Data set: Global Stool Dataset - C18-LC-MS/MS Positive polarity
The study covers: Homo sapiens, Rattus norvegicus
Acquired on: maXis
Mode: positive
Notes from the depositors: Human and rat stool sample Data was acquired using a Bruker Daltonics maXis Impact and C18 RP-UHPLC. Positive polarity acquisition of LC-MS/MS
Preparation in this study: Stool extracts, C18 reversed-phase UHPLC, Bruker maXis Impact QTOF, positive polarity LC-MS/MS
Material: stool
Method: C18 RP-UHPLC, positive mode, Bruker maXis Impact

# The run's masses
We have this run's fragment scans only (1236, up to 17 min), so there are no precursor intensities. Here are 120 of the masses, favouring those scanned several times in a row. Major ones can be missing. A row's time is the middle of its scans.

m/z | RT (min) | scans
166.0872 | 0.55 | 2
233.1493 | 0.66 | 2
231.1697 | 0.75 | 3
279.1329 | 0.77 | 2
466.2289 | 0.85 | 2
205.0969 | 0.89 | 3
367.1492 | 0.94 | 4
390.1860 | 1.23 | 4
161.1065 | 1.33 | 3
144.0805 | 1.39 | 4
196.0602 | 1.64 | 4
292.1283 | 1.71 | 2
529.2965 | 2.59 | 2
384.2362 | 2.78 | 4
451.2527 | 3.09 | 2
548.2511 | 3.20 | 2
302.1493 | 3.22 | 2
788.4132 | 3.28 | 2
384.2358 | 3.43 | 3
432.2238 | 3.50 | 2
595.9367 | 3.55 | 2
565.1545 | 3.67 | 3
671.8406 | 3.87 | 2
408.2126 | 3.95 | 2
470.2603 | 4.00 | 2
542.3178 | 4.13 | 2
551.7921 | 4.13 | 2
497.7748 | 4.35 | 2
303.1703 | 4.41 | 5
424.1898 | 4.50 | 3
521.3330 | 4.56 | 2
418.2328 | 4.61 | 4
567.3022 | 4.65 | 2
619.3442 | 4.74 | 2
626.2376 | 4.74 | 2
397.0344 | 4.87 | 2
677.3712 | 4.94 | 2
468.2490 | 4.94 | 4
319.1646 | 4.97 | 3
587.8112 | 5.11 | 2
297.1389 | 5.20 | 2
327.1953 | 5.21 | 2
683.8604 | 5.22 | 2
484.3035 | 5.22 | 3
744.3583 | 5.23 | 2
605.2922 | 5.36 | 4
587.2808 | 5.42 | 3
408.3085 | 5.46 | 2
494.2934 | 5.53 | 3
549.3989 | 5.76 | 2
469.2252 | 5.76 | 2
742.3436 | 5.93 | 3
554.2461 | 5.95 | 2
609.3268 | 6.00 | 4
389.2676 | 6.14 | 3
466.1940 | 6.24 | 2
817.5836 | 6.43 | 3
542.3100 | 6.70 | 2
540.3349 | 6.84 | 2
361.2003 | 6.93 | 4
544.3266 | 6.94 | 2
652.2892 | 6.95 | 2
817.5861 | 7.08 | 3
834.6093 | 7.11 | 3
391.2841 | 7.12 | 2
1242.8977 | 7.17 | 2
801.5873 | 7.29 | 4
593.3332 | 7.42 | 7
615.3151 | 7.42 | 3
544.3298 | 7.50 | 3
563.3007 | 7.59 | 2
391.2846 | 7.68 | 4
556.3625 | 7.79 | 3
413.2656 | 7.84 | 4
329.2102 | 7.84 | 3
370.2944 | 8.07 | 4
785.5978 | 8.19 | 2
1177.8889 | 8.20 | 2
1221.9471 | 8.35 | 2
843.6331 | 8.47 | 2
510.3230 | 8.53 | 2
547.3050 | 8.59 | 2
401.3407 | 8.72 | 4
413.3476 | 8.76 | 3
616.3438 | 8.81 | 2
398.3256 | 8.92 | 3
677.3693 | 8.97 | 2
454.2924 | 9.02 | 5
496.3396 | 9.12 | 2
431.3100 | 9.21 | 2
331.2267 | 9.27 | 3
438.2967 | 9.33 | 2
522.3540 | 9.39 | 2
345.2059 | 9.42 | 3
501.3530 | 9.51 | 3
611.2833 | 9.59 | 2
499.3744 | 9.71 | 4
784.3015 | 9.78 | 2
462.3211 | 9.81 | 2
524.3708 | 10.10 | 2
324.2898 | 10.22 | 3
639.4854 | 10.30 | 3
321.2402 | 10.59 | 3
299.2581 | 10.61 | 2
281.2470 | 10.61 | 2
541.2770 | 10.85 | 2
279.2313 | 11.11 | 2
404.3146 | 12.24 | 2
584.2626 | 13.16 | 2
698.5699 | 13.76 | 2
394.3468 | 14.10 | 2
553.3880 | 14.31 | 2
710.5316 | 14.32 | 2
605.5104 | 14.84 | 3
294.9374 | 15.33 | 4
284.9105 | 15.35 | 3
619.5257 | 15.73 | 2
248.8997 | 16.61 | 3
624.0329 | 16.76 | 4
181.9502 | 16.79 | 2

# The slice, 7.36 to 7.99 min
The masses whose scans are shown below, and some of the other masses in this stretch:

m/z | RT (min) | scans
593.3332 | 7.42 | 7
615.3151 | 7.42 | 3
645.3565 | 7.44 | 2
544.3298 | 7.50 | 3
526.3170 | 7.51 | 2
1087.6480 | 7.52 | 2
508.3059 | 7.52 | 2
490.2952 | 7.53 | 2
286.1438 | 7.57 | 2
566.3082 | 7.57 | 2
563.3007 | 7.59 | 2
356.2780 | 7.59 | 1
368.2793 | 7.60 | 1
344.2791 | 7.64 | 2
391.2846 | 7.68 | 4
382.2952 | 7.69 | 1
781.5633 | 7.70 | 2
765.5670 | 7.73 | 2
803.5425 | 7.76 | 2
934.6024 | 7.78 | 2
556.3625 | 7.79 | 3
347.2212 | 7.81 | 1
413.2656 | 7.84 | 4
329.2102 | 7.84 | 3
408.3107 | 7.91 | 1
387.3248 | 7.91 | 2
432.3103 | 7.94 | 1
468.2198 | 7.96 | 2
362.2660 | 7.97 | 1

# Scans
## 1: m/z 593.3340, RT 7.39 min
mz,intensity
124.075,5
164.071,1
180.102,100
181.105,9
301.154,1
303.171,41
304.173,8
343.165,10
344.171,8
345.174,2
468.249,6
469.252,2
Tentatively Urobilinogen, CCC1=C(C)C(Cc2[nH]c(Cc3[nH]c(CC4NC(=O)C(C)=C4CC)c(C)c3CCC(=O)O)c(CCC(=O)O)c2C)NC1=O (C33H44N4O6, [M+H]+).
Annotated peaks: 468.249 C26H34N3O5+; 343.165 C19H23N2O4+; 303.171 C17H23N2O3+; 180.102 C10H14NO2+; 124.075 C7H10NO+
Ranked candidates for C33H44N4O6 [M+H]+: Urobilinogen, CCC1=C(C)C(Cc2[nH]c(Cc3[nH]c(CC4NC(=O)C(C)=C4CC)c(C)c3CCC(=O)O)c(CCC(=O)O)c2C)NC1=O: 69%; CCC1=C(C)C(Cc2[nH]c(Cc3[nH]c(CC4NC(=O)C(CC)=C4C)c(C)c3CCC(=O)O)c(CCC(=O)O)c2C)NC1=O: 6%; something else: 25%

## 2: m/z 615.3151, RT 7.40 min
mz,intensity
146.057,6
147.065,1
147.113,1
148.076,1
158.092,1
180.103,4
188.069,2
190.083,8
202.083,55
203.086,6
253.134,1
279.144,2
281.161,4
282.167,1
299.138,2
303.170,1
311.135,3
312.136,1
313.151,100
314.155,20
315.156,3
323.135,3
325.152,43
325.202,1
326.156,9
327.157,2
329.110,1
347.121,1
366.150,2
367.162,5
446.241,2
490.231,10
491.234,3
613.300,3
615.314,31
Elutes with scan 1, and the two masses fit one molecule, C33H44N4O6, as [M+H]+ there and [M+Na]+ here. [M+Na]+ of C33H44N4O6, probably Urobilinogen, CCC1=C(C)C(Cc2[nH]c(Cc3[nH]c(CC4NC(=O)C(C)=C4CC)c(C)c3CCC(=O)O)c(CCC(=O)O)c2C)NC1=O.
Annotated peaks: 615.314 C33H44N4NaO6+ precursor; 202.083 C10H13NNaO2+; 146.057 C7H9NNaO+
Ranked candidates for C33H44N4O6 [M+Na]+: Urobilinogen, CCC1=C(C)C(Cc2[nH]c(Cc3[nH]c(CC4NC(=O)C(C)=C4CC)c(C)c3CCC(=O)O)c(CCC(=O)O)c2C)NC1=O: 72%; CCC1=C(C)C(Cc2[nH]c(Cc3[nH]c(CC4NC(=O)C(CC)=C4C)c(C)c3CCC(=O)O)c(CCC(=O)O)c2C)NC1=O: 8%; something else: 20%

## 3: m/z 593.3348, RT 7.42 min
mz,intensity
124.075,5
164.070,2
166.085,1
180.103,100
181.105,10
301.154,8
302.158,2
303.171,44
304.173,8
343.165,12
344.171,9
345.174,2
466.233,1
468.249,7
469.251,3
Elutes with scan 2, and the two masses fit one molecule, C33H44N4O6, as [M+Na]+ there and [M+H]+ here. The ion is then C33H45N4O6+.

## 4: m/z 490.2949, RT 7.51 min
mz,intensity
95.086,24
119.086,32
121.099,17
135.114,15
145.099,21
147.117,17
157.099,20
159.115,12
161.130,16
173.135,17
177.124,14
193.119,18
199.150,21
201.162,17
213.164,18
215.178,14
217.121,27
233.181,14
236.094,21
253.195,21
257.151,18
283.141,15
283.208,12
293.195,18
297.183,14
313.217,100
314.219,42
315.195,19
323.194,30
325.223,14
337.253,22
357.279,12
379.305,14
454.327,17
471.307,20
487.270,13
By mass alone: 147.117 C11H15+, 119.086 C9H11+, 95.086 C7H11+. No confident formula. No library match.

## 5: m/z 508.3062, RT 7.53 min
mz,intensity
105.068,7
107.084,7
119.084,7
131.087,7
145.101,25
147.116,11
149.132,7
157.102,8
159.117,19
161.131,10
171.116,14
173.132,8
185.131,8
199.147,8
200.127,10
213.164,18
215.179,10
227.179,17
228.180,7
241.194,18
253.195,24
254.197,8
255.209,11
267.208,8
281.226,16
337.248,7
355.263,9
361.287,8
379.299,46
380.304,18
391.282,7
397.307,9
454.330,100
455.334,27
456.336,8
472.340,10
By mass alone: 173.132 C13H17+, 171.116 C13H15+, 159.117 C12H15+, 149.132 C11H17+, 147.116 C11H15+, 145.101 C11H13+, 107.084 C8H11+. No confident formula. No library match.

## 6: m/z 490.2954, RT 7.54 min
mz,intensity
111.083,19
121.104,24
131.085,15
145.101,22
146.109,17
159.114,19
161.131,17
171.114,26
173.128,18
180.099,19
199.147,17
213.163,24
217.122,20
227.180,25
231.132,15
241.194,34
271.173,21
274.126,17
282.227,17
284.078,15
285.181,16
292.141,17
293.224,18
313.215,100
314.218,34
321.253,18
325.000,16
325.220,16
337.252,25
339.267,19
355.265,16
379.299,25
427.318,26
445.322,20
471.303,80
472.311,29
By mass alone: 161.131 C12H17+, 145.101 C11H13+, 131.085 C10H11+. No confident formula. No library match.

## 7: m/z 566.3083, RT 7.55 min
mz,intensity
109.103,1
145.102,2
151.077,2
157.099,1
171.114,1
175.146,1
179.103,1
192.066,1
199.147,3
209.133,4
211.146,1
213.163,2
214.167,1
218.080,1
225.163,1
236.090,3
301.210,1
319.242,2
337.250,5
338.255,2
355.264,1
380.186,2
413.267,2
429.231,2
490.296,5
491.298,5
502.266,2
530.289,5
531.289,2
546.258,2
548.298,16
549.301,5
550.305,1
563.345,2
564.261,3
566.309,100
Likely formula C31H45NO7 ([M+Na]+, ion C31H45NNaO7+).
Annotated peaks: 566.309 C31H45NNaO7+ precursor; 548.298 C31H43NNaO6+ (H2O lost); 490.296 C31H40NO4+; 429.231 C28H31NO3+•; 380.186 C23H26NO4+; 355.264 C24H35O2+; 319.242 C24H31+; 225.163 C17H21+; 218.080 C12H12NO3+; 213.163 C16H21+; 199.147 C15H19+; 192.066 C10H10NO3+; 179.103 C9H16NaO2+
Ranked candidates for C31H45NO7 [M+Na]+: CC(CCC(=O)Nc1ccc(O)c(C(=O)O)c1)C1CCC2C3C(O)CC4CC(O)CCC4(C)C3CC(O)C12C (in silico): 17%; something else: 83%

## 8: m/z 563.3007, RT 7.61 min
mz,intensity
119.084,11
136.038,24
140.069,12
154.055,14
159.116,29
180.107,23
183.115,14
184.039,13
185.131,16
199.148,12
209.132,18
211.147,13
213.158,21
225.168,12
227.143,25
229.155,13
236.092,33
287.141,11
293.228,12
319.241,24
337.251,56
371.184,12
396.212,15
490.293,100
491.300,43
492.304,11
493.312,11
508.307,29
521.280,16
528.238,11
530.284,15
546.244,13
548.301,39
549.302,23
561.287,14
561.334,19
By mass alone: 159.116 C12H15+, 119.084 C9H11+. No confident formula. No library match.

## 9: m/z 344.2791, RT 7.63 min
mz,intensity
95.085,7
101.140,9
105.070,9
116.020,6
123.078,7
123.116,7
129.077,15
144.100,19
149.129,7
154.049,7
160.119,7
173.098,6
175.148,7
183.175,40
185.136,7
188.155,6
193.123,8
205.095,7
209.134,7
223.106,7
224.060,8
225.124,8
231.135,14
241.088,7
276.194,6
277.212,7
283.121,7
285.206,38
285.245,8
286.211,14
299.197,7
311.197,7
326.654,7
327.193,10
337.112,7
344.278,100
The ion is C19H38NO4+.

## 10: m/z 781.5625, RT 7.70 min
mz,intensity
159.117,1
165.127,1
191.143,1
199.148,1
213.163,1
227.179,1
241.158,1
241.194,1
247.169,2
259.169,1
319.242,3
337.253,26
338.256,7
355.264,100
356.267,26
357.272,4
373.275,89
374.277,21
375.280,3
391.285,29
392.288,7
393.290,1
The ion is C48H77O8+.

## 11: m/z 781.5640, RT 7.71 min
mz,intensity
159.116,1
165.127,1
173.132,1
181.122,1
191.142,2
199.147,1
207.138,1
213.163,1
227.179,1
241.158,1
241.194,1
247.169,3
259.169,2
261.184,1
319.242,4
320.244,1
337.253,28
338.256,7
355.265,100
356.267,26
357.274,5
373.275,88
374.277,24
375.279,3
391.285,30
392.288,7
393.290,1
The ion is C48H77O8+.

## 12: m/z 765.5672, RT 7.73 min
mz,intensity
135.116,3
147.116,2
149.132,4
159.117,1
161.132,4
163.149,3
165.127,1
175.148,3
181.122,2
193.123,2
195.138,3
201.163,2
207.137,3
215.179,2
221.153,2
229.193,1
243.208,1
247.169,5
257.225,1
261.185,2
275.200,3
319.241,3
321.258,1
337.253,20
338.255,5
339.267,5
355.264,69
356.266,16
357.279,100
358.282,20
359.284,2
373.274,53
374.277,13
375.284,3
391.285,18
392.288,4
Tentative composition C48H77O7+.
Annotated peaks: 391.285 C24H39O4+; 373.274 C24H37O3+; 357.279 C24H37O2+; 355.264 C24H35O2+; 339.267 C24H35O+; 337.253 C24H33O+; 247.169 C16H23O2+

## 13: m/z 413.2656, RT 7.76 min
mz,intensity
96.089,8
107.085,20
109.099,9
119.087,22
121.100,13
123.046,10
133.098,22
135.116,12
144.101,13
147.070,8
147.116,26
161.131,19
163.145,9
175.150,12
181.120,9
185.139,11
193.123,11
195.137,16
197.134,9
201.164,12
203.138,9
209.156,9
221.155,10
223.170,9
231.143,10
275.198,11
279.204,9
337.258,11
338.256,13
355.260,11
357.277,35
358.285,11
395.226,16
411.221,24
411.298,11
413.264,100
Likely formula C24H38O4 ([M+Na]+, ion C24H38NaO4+).

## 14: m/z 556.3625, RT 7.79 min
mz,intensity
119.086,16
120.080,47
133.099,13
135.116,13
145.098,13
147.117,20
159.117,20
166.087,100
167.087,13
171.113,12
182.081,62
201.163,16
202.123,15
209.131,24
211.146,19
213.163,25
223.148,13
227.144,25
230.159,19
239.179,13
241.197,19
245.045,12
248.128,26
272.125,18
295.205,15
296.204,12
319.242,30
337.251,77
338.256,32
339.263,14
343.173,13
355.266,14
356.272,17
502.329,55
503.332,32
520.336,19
Likely formula C33H49NO6 ([M+H]+, ion C33H50NO6+).
Annotated peaks: 502.329 C33H44NO3+ (3 H2O lost); 356.272 C24H36O2+•; 337.251 C24H33O+; 319.242 C24H31+; 295.205 C21H27O+; 272.125 C13H20O6+•; 248.128 C14H18NO3+; 245.045 C13H9O5+; 239.179 C18H23+; 223.148 C17H19+; 213.163 C16H21+; 209.131 C16H17+; 202.123 C13H16NO+; 201.163 C15H21+; 182.081 C9H12NO3+; 166.087 C9H12NO2+; 147.117 C11H15+; 135.116 C10H15+; 120.080 C8H10N+
Ranked candidates for C33H49NO6 [M+H]+: Phe-CA, CC(CCC(=O)NC(Cc1ccccc1)C(=O)O)C1CCC2C3C(O)CC4CC(O)CCC4(C)C3CC(O)C12C: 26%; Tyr-HDCA, CC(CCC(=O)NC(Cc1ccc(O)cc1)C(=O)O)C1CCC2C3CC(O)C4CC(O)CCC4(C)C3CCC12C (in silico): 12%; something else: 62%

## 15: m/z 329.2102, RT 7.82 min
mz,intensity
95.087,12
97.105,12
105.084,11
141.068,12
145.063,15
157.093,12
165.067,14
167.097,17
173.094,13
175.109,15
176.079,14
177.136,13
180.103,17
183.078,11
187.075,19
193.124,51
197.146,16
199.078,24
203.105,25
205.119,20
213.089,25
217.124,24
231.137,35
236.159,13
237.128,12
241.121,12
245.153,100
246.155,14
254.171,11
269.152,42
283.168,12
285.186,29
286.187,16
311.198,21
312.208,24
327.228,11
The ion is C21H29O3+.

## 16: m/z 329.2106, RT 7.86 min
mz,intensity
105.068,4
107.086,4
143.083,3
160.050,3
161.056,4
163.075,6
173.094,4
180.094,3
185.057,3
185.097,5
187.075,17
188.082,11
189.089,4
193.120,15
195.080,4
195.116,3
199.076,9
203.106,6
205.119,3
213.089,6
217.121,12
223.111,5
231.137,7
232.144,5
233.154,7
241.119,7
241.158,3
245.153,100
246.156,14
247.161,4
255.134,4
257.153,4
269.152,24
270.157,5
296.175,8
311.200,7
The ion is C21H29O3+.
Annotated peaks: 311.200 C21H27O2+ (H2O lost); 269.152 C18H21O2+ (C3H8O lost); 257.153 C17H21O2+ (C4H8O lost); 245.153 C16H21O2+ (C5H8O lost); 231.137 C15H19O2+ (C6H10O lost); 217.121 C14H17O2+; 213.089 C14H13O2+; 203.106 C13H15O2+; 199.076 C13H11O2+; 188.082 C12H12O2+•; 187.075 C12H11O2+; 163.075 C10H11O2+

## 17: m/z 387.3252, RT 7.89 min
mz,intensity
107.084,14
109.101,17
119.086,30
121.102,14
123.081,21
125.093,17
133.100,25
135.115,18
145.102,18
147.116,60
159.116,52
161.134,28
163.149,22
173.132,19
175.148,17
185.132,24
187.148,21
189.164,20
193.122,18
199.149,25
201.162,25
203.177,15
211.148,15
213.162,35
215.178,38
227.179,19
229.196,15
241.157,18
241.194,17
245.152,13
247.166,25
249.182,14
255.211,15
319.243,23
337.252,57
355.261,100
The ion is C26H43O2+. This scan alone may not settle the call.
Annotated peaks: 255.211 C19H27+; 245.152 C16H21O2+; 241.194 C18H25+; 229.196 C17H25+; 227.179 C17H23+; 215.178 C16H23+; 213.162 C16H21+; 211.148 C16H19+; 201.162 C15H21+; 199.149 C15H19+; 193.122 C12H17O2+; 189.164 C14H21+; 187.148 C14H19+; 185.132 C14H17+; 175.148 C13H19+; 173.132 C13H17+; 159.116 C12H15+; 147.116 C11H15+; 145.102 C11H13+; 133.100 C10H13+; 123.081 C8H11O+; 121.102 C9H13+; 119.086 C9H11+; 109.101 C8H13+
Ranked candidates: CC(O)C(O)CCC(C)C1CCC2C3C(O)CC4CC(O)CCC4(C)C3CCC12C as [M+H-2H2O]+ (in silico): 5%; CC(=O)C(C)CC(C)C1CCC2C3C(O)CC4CC(O)CCC4(C)C3CCC12C as [M+H-H2O]+: 4%; CC(CCC(O)CCO)C1CCC2C3C(O)CC4CC(O)CCC4(C)C3CCC12C as [M+H-2H2O]+ (in silico): 4%; something else: 87%

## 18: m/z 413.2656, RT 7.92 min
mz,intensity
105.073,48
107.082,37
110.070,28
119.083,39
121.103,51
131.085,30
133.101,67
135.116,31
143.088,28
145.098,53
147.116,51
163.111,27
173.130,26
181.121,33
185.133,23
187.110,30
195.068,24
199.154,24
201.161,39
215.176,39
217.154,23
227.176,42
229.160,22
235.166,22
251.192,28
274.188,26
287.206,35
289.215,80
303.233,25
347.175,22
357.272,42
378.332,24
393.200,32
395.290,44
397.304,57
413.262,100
Likely formula C24H38O4 ([M+Na]+, ion C24H38NaO4+).
Annotated peaks: 413.262 C24H38NaO4+ precursor; 289.215 C19H29O2+; 235.166 C13H24NaO2+; 187.110 C11H16NaO+; 185.133 C14H17+; 181.121 C11H17O2+; 163.111 C11H15O+; 147.116 C11H15+; 135.116 C10H15+; 133.101 C10H13+; 131.085 C10H11+

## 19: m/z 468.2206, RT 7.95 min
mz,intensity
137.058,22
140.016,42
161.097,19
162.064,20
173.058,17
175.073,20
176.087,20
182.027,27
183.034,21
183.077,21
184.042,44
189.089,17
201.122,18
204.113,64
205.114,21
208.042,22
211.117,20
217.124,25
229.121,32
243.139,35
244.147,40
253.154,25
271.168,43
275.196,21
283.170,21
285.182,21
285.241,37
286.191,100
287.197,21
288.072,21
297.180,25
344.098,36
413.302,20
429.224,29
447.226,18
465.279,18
No confident formula. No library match.

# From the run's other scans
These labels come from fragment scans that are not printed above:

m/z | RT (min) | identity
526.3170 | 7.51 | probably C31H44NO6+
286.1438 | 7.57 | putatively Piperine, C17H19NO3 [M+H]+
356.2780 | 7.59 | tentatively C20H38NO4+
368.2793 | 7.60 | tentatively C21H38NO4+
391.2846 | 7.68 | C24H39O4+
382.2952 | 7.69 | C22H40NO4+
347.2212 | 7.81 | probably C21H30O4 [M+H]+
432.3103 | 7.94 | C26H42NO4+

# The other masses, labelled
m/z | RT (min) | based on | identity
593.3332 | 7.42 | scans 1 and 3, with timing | probably [M+H]+ of the molecule that gives 615.3151 (likely Urobilinogen)
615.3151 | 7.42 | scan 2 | likely Urobilinogen, C33H44N4O6 [M+Na]+
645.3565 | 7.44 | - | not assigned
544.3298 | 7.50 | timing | probably [M+H]+ of the molecule that gives 566.3082 (C31H45NO7)
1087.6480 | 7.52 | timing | probably [2M+H]+ of the molecule that gives 566.3082 (C31H45NO7)
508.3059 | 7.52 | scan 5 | not assigned
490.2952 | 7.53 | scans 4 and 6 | not assigned
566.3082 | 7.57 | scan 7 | probably C31H45NO7 [M+Na]+
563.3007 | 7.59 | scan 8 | not assigned
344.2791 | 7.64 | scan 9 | probably C19H38NO4+
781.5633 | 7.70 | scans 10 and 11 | probably C48H77O8+
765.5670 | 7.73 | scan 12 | tentatively C48H77O7+
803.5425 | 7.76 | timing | probably [2M+Na]+ of the molecule that gives 413.2656 (C24H38O4)
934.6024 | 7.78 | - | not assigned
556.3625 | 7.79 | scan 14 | probably C33H49NO6 [M+H]+
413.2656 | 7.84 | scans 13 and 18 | probably C24H38O4 [M+Na]+
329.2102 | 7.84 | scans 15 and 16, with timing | probably [M+H-H2O]+ of the molecule that gives 347.2212 (C21H30O4)
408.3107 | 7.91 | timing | probably [M+NH4]+ of the molecule that gives 413.2656 (C24H38O4)
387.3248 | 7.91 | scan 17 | probably C26H43O2+
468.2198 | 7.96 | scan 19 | not assigned
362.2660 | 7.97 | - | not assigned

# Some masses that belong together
- At 7.42 min, 2 masses probably come from one molecule, likely Urobilinogen (C33H44N4O6): 615.3151 [M+Na]+ and 593.3332 [M+H]+.
- At 7.57 min, 3 masses probably come from one molecule, C31H45NO7: 566.3082 [M+Na]+, 544.3298 [M+H]+ and 1087.6480 [2M+H]+.
- At 7.81 min, 2 masses probably come from one molecule, C21H30O4: 347.2212 [M+H]+ and 329.2102 [M+H-H2O]+.
- At 7.84 min, 3 masses probably come from one molecule, C24H38O4: 413.2656 [M+Na]+, 408.3107 [M+NH4]+ and 803.5425 [2M+Na]+.